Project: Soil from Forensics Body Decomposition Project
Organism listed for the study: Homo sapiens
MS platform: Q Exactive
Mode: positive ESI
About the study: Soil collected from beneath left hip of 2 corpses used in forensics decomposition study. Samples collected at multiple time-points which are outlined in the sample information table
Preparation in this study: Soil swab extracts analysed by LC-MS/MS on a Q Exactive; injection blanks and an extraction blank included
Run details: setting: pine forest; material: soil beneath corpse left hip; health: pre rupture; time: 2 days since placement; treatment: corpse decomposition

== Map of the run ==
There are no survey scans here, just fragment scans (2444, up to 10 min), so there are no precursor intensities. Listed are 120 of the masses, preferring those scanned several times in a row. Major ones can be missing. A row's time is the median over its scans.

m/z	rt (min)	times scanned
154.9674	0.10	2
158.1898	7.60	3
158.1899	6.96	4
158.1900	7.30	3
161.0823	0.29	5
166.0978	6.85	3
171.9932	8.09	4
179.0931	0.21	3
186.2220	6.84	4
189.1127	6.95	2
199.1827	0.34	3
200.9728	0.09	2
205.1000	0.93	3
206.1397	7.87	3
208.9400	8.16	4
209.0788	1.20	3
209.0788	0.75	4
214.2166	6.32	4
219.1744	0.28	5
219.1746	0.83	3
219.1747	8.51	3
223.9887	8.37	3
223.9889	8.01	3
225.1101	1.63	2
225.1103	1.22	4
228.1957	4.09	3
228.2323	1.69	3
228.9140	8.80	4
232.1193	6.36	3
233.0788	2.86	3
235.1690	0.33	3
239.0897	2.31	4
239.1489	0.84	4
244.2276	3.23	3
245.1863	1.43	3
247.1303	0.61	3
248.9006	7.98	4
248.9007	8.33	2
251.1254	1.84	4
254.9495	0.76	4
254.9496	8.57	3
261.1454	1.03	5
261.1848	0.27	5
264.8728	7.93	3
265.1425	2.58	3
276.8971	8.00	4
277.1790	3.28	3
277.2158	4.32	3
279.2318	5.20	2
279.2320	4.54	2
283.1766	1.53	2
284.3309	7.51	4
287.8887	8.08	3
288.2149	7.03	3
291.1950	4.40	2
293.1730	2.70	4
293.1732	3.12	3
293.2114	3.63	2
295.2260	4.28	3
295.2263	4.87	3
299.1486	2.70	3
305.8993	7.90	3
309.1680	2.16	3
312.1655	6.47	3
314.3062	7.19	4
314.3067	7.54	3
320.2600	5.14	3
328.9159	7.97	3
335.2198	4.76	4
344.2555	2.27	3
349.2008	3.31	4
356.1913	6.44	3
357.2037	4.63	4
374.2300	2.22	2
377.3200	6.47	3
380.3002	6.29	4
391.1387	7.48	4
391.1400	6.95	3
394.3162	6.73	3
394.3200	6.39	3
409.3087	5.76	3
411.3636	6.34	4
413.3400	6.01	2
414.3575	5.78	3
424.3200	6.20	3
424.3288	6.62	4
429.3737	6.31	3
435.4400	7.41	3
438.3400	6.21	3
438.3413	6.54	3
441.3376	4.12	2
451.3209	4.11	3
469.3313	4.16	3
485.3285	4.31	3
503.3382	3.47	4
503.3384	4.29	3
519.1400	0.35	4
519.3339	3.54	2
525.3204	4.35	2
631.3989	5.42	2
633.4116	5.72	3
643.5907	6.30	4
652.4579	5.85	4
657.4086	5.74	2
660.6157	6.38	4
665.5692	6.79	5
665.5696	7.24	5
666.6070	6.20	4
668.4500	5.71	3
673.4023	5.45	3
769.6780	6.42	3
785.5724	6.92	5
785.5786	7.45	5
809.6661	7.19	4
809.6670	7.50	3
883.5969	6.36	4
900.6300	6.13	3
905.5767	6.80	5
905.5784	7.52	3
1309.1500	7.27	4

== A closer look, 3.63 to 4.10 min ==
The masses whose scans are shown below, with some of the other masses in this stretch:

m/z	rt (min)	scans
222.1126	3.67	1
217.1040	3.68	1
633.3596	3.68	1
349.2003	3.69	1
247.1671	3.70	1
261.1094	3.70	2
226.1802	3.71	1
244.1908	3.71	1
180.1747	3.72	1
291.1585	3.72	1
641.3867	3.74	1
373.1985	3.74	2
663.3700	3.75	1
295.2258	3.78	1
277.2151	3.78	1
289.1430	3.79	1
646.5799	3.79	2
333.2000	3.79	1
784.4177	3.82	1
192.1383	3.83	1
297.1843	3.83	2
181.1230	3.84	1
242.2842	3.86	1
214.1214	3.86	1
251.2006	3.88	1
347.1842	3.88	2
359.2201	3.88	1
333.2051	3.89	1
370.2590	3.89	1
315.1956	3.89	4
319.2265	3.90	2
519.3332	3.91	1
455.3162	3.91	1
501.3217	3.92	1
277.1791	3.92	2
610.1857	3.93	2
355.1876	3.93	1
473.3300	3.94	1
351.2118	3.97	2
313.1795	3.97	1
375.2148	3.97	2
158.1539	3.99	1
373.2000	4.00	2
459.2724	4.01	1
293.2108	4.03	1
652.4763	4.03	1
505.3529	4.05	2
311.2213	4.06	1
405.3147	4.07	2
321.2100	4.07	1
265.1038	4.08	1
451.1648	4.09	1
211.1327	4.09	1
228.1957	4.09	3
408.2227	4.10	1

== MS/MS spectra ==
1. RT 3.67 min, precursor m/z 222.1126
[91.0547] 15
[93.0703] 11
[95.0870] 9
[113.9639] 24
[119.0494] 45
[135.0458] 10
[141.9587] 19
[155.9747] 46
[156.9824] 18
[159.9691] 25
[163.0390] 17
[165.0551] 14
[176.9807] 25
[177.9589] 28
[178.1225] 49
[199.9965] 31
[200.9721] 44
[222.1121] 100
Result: The ion is C12H16NO3+.

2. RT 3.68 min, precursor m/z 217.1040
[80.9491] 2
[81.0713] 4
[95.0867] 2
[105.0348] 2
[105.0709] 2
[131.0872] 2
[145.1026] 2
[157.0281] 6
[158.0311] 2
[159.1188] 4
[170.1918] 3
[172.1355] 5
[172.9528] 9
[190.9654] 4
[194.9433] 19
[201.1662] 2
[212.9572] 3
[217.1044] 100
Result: By mass alone: 105.0709 C8H9+.

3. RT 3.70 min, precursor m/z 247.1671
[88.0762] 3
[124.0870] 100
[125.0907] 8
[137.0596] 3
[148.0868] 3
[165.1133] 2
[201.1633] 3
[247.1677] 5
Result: Ion formula probably C12H19N6+.
Annotated peaks:
- m/z 124.0870 C6H10N3+
- m/z 247.1677 precursor

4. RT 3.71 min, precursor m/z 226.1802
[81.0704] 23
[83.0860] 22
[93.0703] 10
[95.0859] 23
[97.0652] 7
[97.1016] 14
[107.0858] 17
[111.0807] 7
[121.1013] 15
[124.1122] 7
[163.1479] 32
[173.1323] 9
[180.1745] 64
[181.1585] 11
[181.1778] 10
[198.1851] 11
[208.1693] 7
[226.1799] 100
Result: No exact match. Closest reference: Brassylic acid, O=C(O)CCCCCCCCCCCC(=O)O ([M+H-H2O]+ 227.1642), shifted by -0.9840 (+HN -O). 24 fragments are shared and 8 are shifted. Ion formula C13H24NO2+. Likely change: O replaced by NH (such as acid to amide). The link is tentative.
Annotated peaks:
- m/z 81.0704 C6H9+
- m/z 83.0860 C6H11+
- m/z 93.0703 C7H9+
- m/z 95.0859 C7H11+
- m/z 97.0652 C6H9O+
- m/z 97.1016 C7H13+
- m/z 107.0858 C8H11+
- m/z 111.0807 C7H11O+
- m/z 124.1122 C8H14N+
- m/z 163.1479 C12H19+
- m/z 173.1323 C13H17+
- m/z 180.1745 C12H22N+
- m/z 181.1585 C12H21O+
- m/z 208.1693 C13H22NO+
- m/z 226.1799 precursor

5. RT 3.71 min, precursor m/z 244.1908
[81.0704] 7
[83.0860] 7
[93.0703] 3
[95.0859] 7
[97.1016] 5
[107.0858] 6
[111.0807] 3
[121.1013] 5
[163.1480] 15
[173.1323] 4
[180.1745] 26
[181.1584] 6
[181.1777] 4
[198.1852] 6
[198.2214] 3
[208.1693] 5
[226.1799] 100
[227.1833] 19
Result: Ion C13H26NO3+, likely [M+H]+ of C13H25NO3; structure open.
Annotated peaks:
- m/z 81.0704 C6H9+
- m/z 83.0860 C6H11+
- m/z 95.0859 C7H11+
- m/z 97.1016 C7H13+
- m/z 107.0858 C8H11+
- m/z 163.1480 C12H19+
- m/z 173.1323 C13H17+
- m/z 180.1745 C12H22N+
- m/z 181.1584 C12H21O+
- m/z 198.1852 C12H24NO+
- m/z 208.1693 C13H22NO+
- m/z 226.1799 C13H24NO2+
Structure candidates for C13H25NO3 [M+H]+, most likely first:
- 13-amino-13-oxotridecanoic acid, NC(=O)CCCCCCCCCCCC(=O)O (in silico) 0.21
- something else 0.79

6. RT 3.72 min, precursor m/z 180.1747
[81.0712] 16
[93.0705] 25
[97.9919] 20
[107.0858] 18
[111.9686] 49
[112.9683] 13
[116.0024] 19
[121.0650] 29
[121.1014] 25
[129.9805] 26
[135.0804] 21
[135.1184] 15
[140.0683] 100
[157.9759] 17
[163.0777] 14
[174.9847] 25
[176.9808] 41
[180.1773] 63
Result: By mass alone: 107.0858 C8H11+, 93.0705 C7H9+.

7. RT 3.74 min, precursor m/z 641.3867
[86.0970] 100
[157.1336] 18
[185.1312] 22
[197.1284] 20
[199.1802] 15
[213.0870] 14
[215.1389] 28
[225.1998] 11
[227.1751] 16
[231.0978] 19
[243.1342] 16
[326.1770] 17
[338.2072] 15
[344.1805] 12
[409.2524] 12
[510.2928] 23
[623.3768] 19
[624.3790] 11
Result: Ion C30H53N6O9+, likely [M+H]+ of C30H52N6O9; structure open.
Annotated peaks:
- m/z 86.0970 C5H12N+
- m/z 157.1336 C8H17N2O+
- m/z 197.1284 C10H17N2O2+
- m/z 199.1802 C11H23N2O+
- m/z 213.0870 C9H13N2O4+
- m/z 215.1389 C10H19N2O3+
- m/z 227.1751 C12H23N2O2+
- m/z 326.1770 C20H24NO3+
- m/z 338.2072 C17H28N3O4+
- m/z 409.2524 C18H37N2O8+
- m/z 510.2928 C24H40N5O7+
- m/z 623.3768 C30H51N6O8+

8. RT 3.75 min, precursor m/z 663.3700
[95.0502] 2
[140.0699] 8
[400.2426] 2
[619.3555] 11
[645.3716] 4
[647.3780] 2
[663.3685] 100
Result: Elutes with scan 7, and the two masses fit one molecule, C30H52N6O9, as [M+H]+ there and [M+Na]+ here. The ion is then C30H52N6NaO9+.
Annotated peaks:
- m/z 95.0502 C6H7O+
- m/z 140.0699 C7H10NO2+
- m/z 619.3555 C29H50N5NaO8+•
- m/z 663.3685 precursor

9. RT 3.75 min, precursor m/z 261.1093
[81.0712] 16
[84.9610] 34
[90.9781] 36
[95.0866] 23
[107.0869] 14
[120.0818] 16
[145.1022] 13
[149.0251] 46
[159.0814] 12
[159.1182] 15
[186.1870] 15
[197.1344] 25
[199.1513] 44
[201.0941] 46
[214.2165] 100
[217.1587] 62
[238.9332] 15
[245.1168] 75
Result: By mass alone: 145.1022 C11H13+, 95.0866 C7H11+.

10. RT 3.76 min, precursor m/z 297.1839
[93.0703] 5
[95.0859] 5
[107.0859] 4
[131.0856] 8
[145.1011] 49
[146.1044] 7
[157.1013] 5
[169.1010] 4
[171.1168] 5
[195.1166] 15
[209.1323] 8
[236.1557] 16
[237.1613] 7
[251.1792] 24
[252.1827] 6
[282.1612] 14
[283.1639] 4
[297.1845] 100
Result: The ion is C20H25O2+.
Annotated peaks:
- m/z 93.0703 C7H9+
- m/z 95.0859 C7H11+
- m/z 107.0859 C8H11+
- m/z 131.0856 C10H11+
- m/z 145.1011 C11H13+
- m/z 157.1013 C12H13+
- m/z 169.1010 C13H13+
- m/z 171.1168 C13H15+
- m/z 195.1166 C15H15+
- m/z 209.1323 C16H17+
- m/z 236.1557 C18H20+•
- m/z 251.1792 C19H23+
- m/z 282.1612 C19H22O2+•
- m/z 297.1845 precursor

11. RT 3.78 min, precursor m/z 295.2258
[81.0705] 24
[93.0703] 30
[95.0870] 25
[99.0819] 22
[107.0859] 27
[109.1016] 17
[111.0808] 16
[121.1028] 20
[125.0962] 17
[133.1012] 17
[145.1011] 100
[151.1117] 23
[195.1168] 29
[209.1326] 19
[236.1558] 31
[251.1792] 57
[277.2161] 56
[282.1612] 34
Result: The ion is C18H31O3+.
Annotated peaks:
- m/z 81.0705 C6H9+
- m/z 93.0703 C7H9+
- m/z 107.0859 C8H11+
- m/z 109.1016 C8H13+
- m/z 111.0808 C7H11O+
- m/z 125.0962 C8H13O+
- m/z 133.1012 C10H13+
- m/z 145.1011 C11H13+
- m/z 151.1117 C10H15O+
- m/z 277.2161 C18H29O2+

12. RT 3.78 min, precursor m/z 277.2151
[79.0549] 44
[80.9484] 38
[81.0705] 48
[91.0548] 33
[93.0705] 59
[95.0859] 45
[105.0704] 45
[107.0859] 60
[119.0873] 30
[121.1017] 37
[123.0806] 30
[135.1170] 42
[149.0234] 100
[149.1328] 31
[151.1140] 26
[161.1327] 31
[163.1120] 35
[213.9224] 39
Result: By mass alone: 161.1327 C12H17+, 149.1328 C11H17+, 135.1170 C10H15+, 107.0859 C8H11+, 105.0704 C8H9+, 95.0859 C7H11+, 93.0705 C7H9+, 91.0548 C7H7+, 81.0705 C6H9+, 79.0549 C6H7+. Commonly read as 91.0548 (benzyl or tropylium), though other structures fit.

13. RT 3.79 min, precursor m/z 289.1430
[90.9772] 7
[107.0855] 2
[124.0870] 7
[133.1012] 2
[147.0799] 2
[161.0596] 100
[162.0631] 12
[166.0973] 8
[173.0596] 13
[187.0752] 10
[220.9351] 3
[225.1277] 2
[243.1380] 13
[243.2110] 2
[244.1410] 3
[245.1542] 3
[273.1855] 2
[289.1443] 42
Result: Tentatively CC1(C(=O)O)CCCC2(C)c3ccc(O)cc3C(=O)CC12 (C17H20O4, [M+H]+).
Annotated peaks:
- m/z 161.0596 C10H9O2+
- m/z 173.0596 C11H9O2+
- m/z 187.0752 C12H11O2+
- m/z 243.1380 C16H19O2+
- m/z 289.1443 precursor
Structure candidates for C17H20O4 [M+H]+, most likely first:
- CC1(C(=O)O)CCCC2(C)c3ccc(O)cc3C(=O)CC12 0.64
- CC1(C(=O)O)CCCC2(C)c3cc(O)ccc3C(=O)CC12 (in silico) 0.03
- something else 0.33

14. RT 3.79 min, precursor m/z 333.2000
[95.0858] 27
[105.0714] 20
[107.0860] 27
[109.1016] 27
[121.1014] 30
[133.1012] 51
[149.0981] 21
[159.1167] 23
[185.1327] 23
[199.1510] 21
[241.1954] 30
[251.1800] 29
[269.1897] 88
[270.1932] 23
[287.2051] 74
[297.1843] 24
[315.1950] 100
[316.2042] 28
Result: By mass alone: 159.1167 C12H15+, 133.1012 C10H13+, 109.1016 C8H13+, 107.0860 C8H11+, 95.0858 C7H11+.

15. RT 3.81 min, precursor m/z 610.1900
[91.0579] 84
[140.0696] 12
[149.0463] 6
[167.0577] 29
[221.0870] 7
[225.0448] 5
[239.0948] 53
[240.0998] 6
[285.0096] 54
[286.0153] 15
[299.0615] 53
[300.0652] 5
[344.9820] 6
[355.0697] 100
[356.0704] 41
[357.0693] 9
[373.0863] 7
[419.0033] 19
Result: Reads as siloxane background ion.

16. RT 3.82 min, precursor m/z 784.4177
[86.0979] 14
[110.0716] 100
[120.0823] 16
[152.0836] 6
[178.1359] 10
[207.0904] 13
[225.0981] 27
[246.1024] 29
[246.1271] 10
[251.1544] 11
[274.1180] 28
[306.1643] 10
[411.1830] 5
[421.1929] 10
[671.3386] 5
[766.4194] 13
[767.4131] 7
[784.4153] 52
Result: Ion C41H54N9O7+, likely [M+H]+ of C41H53N9O7; structure open. Likely class: Carboxylic acids and derivatives.
Annotated peaks:
- m/z 110.0716 C5H8N3+
- m/z 207.0904 C11H13NO3+•
- m/z 246.1024 C16H12N3+
- m/z 251.1544 C17H19N2+
- m/z 671.3386 C40H43N6O4+
- m/z 784.4153 precursor

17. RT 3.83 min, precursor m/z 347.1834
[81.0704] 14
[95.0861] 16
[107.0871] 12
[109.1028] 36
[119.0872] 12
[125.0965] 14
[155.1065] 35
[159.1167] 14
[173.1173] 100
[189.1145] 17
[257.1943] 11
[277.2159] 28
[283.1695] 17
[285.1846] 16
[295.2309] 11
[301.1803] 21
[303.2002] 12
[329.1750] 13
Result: Losses from the precursor: H2O to 329.1750. By mass alone: 159.1167 C12H15+, 95.0861 C7H11+, 81.0704 C6H9+.

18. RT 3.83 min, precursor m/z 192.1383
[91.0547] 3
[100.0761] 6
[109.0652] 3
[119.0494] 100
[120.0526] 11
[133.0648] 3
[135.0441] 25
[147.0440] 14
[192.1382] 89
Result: The ion is C12H18NO+. Likely class: Benzene and substituted derivatives.
Annotated peaks:
- m/z 100.0761 C5H10NO+
- m/z 119.0494 C8H7O+
- m/z 192.1382 precursor

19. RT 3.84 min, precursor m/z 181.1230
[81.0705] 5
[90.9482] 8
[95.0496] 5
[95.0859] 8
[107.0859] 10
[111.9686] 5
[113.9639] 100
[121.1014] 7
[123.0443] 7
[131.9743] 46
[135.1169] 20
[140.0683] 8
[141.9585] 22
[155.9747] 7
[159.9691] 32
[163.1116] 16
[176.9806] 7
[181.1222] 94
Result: The ion is C11H17O2+. This scan alone may not settle the call. Much of the strong signal is not assigned to this ion.

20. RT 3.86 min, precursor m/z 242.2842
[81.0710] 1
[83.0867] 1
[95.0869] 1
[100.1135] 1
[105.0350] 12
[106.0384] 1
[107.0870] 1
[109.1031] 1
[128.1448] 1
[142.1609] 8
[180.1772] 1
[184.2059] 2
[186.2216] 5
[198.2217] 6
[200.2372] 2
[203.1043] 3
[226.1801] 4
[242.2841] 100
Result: The ion is C16H36N+.

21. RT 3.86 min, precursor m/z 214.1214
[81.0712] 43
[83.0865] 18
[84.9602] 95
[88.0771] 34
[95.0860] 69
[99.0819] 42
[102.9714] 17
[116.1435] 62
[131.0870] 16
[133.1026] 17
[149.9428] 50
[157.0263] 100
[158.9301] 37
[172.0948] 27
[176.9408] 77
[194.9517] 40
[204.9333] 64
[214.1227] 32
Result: Ion formula probably C12H17NNaO+. Another ion of the same compound would help confirm this. Much of the strong signal is not assigned to this ion.

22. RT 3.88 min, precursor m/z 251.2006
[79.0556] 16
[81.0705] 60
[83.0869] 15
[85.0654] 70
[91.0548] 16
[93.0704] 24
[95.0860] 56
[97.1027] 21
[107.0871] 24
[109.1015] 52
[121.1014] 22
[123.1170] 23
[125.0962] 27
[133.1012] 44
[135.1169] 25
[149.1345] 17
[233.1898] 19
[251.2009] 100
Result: The ion is C16H27O2+.
Annotated peaks:
- m/z 81.0705 C6H9+
- m/z 85.0654 C5H9O+
- m/z 91.0548 C7H7+
- m/z 93.0704 C7H9+
- m/z 95.0860 C7H11+
- m/z 109.1015 C8H13+
- m/z 123.1170 C9H15+
- m/z 125.0962 C8H13O+
- m/z 133.1012 C10H13+
- m/z 135.1169 C10H15+
- m/z 233.1898 C16H25O+
- m/z 251.2009 precursor

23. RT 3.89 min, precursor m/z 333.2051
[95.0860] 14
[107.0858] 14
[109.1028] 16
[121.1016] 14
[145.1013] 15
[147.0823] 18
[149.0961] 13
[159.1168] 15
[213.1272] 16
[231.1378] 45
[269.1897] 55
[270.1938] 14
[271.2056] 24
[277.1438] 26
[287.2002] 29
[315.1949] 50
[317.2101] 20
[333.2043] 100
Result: Ion C20H29O4+, likely [M+H]+ of C20H28O4; structure open.
Annotated peaks:
- m/z 95.0860 C7H11+
- m/z 107.0858 C8H11+
- m/z 145.1013 C11H13+
- m/z 149.0961 C10H13O+
- m/z 159.1168 C12H15+
- m/z 213.1272 C15H17O+
- m/z 231.1378 C15H19O2+
- m/z 269.1897 C19H25O+
- m/z 271.2056 C19H27O+
- m/z 277.1438 C16H21O4+
- m/z 287.2002 C19H27O2+
- m/z 315.1949 C20H27O3+
- m/z 333.2043 precursor

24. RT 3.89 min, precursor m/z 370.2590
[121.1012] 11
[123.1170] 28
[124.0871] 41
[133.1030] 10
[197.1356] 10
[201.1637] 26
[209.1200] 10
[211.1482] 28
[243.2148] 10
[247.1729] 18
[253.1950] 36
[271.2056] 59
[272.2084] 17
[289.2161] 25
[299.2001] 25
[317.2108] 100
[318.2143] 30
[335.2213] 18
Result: Ion C20H36NO5+, likely [M+NH4]+ of C20H32O5; structure open.
Annotated peaks:
- m/z 123.1170 C9H15+
- m/z 201.1637 C15H21+
- m/z 253.1950 C19H25+
- m/z 271.2056 C19H27O+
- m/z 289.2161 C19H29O2+
- m/z 299.2001 C20H27O2+
- m/z 317.2108 C20H29O3+
- m/z 335.2213 C20H31O4+

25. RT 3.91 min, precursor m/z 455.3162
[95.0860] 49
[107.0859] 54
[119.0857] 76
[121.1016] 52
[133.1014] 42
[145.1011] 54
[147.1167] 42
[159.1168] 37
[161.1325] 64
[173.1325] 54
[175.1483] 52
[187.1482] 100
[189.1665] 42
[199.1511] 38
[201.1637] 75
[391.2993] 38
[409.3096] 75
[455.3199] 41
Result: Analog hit: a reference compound | C=C(C)C1CCC2(C(=O)O)CCC3(C)C(CCC4C5(C)CCC(=O)C(C)(C)C5C(O)CC43C)C12 | [M+H]+ | delta -16.0313 | -CH4. 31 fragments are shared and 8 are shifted. Formula C29H42O4, [M+H]+. Treat the relationship as a lead only.
Annotated peaks:
- m/z 95.0860 C7H11+
- m/z 107.0859 C8H11+
- m/z 119.0857 C9H11+
- m/z 133.1014 C10H13+
- m/z 145.1011 C11H13+
- m/z 147.1167 C11H15+
- m/z 159.1168 C12H15+
- m/z 161.1325 C12H17+
- m/z 173.1325 C13H17+
- m/z 175.1483 C13H19+
- m/z 187.1482 C14H19+
- m/z 201.1637 C15H21+
- m/z 391.2993 C28H39O+
- m/z 455.3199 precursor

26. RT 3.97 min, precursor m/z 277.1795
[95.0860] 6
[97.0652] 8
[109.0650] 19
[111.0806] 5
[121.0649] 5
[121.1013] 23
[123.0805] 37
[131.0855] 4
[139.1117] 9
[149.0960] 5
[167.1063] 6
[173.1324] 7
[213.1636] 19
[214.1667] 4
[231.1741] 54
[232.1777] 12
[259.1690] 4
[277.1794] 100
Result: The ion is C17H25O3+.
Annotated peaks:
- m/z 95.0860 C7H11+
- m/z 97.0652 C6H9O+
- m/z 109.0650 C7H9O+
- m/z 111.0806 C7H11O+
- m/z 121.0649 C8H9O+
- m/z 123.0805 C8H11O+
- m/z 131.0855 C10H11+
- m/z 139.1117 C9H15O+
- m/z 149.0960 C10H13O+
- m/z 167.1063 C10H15O2+
- m/z 173.1324 C13H17+
- m/z 213.1636 C16H21+
- m/z 231.1741 C16H23O+
- m/z 259.1690 C17H23O2+
- m/z 277.1794 precursor

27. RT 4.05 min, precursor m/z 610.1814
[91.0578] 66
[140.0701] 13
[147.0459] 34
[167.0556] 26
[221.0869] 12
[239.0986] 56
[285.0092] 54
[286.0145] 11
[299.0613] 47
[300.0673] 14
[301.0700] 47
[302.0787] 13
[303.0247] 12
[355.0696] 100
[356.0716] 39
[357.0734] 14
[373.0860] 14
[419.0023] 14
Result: Reads as siloxane background ion.

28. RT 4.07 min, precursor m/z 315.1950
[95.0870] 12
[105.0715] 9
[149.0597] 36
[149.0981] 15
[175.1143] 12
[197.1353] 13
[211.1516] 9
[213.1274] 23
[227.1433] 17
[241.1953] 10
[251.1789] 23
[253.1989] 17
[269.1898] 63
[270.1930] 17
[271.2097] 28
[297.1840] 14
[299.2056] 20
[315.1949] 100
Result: The ion is C20H27O3+. This scan alone may not settle the call.

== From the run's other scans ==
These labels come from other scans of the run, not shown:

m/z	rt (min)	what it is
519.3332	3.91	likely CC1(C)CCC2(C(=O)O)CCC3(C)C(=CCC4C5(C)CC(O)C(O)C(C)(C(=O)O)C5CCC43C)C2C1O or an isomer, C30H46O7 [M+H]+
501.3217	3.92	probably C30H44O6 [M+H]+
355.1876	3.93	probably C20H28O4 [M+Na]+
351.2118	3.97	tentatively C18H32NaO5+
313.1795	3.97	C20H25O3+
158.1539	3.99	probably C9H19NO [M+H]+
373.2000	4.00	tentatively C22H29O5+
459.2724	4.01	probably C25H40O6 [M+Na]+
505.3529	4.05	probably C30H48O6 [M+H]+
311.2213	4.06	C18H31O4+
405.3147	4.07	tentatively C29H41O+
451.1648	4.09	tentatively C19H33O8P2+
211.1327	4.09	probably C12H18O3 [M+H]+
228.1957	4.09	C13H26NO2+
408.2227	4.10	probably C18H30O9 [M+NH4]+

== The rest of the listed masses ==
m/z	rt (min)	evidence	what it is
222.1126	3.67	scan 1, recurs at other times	probably C12H16NO3+ (perhaps background, or a peak's tail)
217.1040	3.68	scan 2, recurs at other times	unassigned (perhaps background, or a peak's tail)
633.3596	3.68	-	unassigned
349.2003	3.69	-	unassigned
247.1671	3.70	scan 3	tentatively C12H19N6+
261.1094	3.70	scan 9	unassigned
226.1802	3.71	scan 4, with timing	probably [M+H-H2O]+ of the molecule that gives 244.1908 (C13H25NO3)
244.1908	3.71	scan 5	probably C13H25NO3 [M+H]+
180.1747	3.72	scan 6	unassigned
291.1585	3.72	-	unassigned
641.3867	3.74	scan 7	probably C30H52N6O9 [M+H]+
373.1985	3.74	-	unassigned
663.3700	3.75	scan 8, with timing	probably [M+Na]+ of the molecule that gives 641.3867 (C30H52N6O9)
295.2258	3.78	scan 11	C18H31O3+
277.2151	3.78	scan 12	unassigned
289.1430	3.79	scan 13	tentatively CC1(C(=O)O)CCCC2(C)c3ccc(O)cc3C(=O)CC12, C17H20O4 [M+H]+
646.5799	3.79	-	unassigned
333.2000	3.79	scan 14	unassigned
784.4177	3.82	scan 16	probably C41H53N9O7 [M+H]+
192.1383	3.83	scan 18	C12H18NO+
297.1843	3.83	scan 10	C20H25O2+
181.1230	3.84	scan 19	probably C11H17O2+ (the spectrum may be mixed)
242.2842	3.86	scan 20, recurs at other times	probably C16H36N+ (perhaps background, or a peak's tail)
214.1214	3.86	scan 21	tentatively C12H17NNaO+ (the spectrum may be mixed)
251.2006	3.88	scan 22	C16H27O2+
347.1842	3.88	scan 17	unassigned
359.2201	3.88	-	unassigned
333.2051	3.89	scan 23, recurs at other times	probably C20H28O4 [M+H]+ (perhaps background, or a peak's tail)
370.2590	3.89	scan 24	probably C20H32O5 [M+NH4]+
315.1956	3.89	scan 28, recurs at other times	probably C20H27O3+ (perhaps background, or a peak's tail)
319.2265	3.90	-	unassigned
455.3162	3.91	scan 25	probably C29H42O4 [M+H]+
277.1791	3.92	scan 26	C17H25O3+
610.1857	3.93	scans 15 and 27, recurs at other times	probably a siloxane background ion (perhaps background, or a peak's tail)
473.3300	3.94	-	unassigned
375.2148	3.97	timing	probably [M+Na]+ of the molecule that gives 370.2590 (C20H32O5)
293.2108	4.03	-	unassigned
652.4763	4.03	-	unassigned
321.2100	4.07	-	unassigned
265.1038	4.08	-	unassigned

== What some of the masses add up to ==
- At 3.71 min, 2 masses probably come from one molecule, C13H25NO3: 244.1908 [M+H]+ and 226.1802 [M+H-H2O]+.
- At 3.74 min, 2 masses probably come from one molecule, C30H52N6O9: 641.3867 [M+H]+ and 663.3700 [M+Na]+.
- At 3.89 min, 2 masses probably come from one molecule, C20H32O5: 370.2590 [M+NH4]+ and 375.2148 [M+Na]+.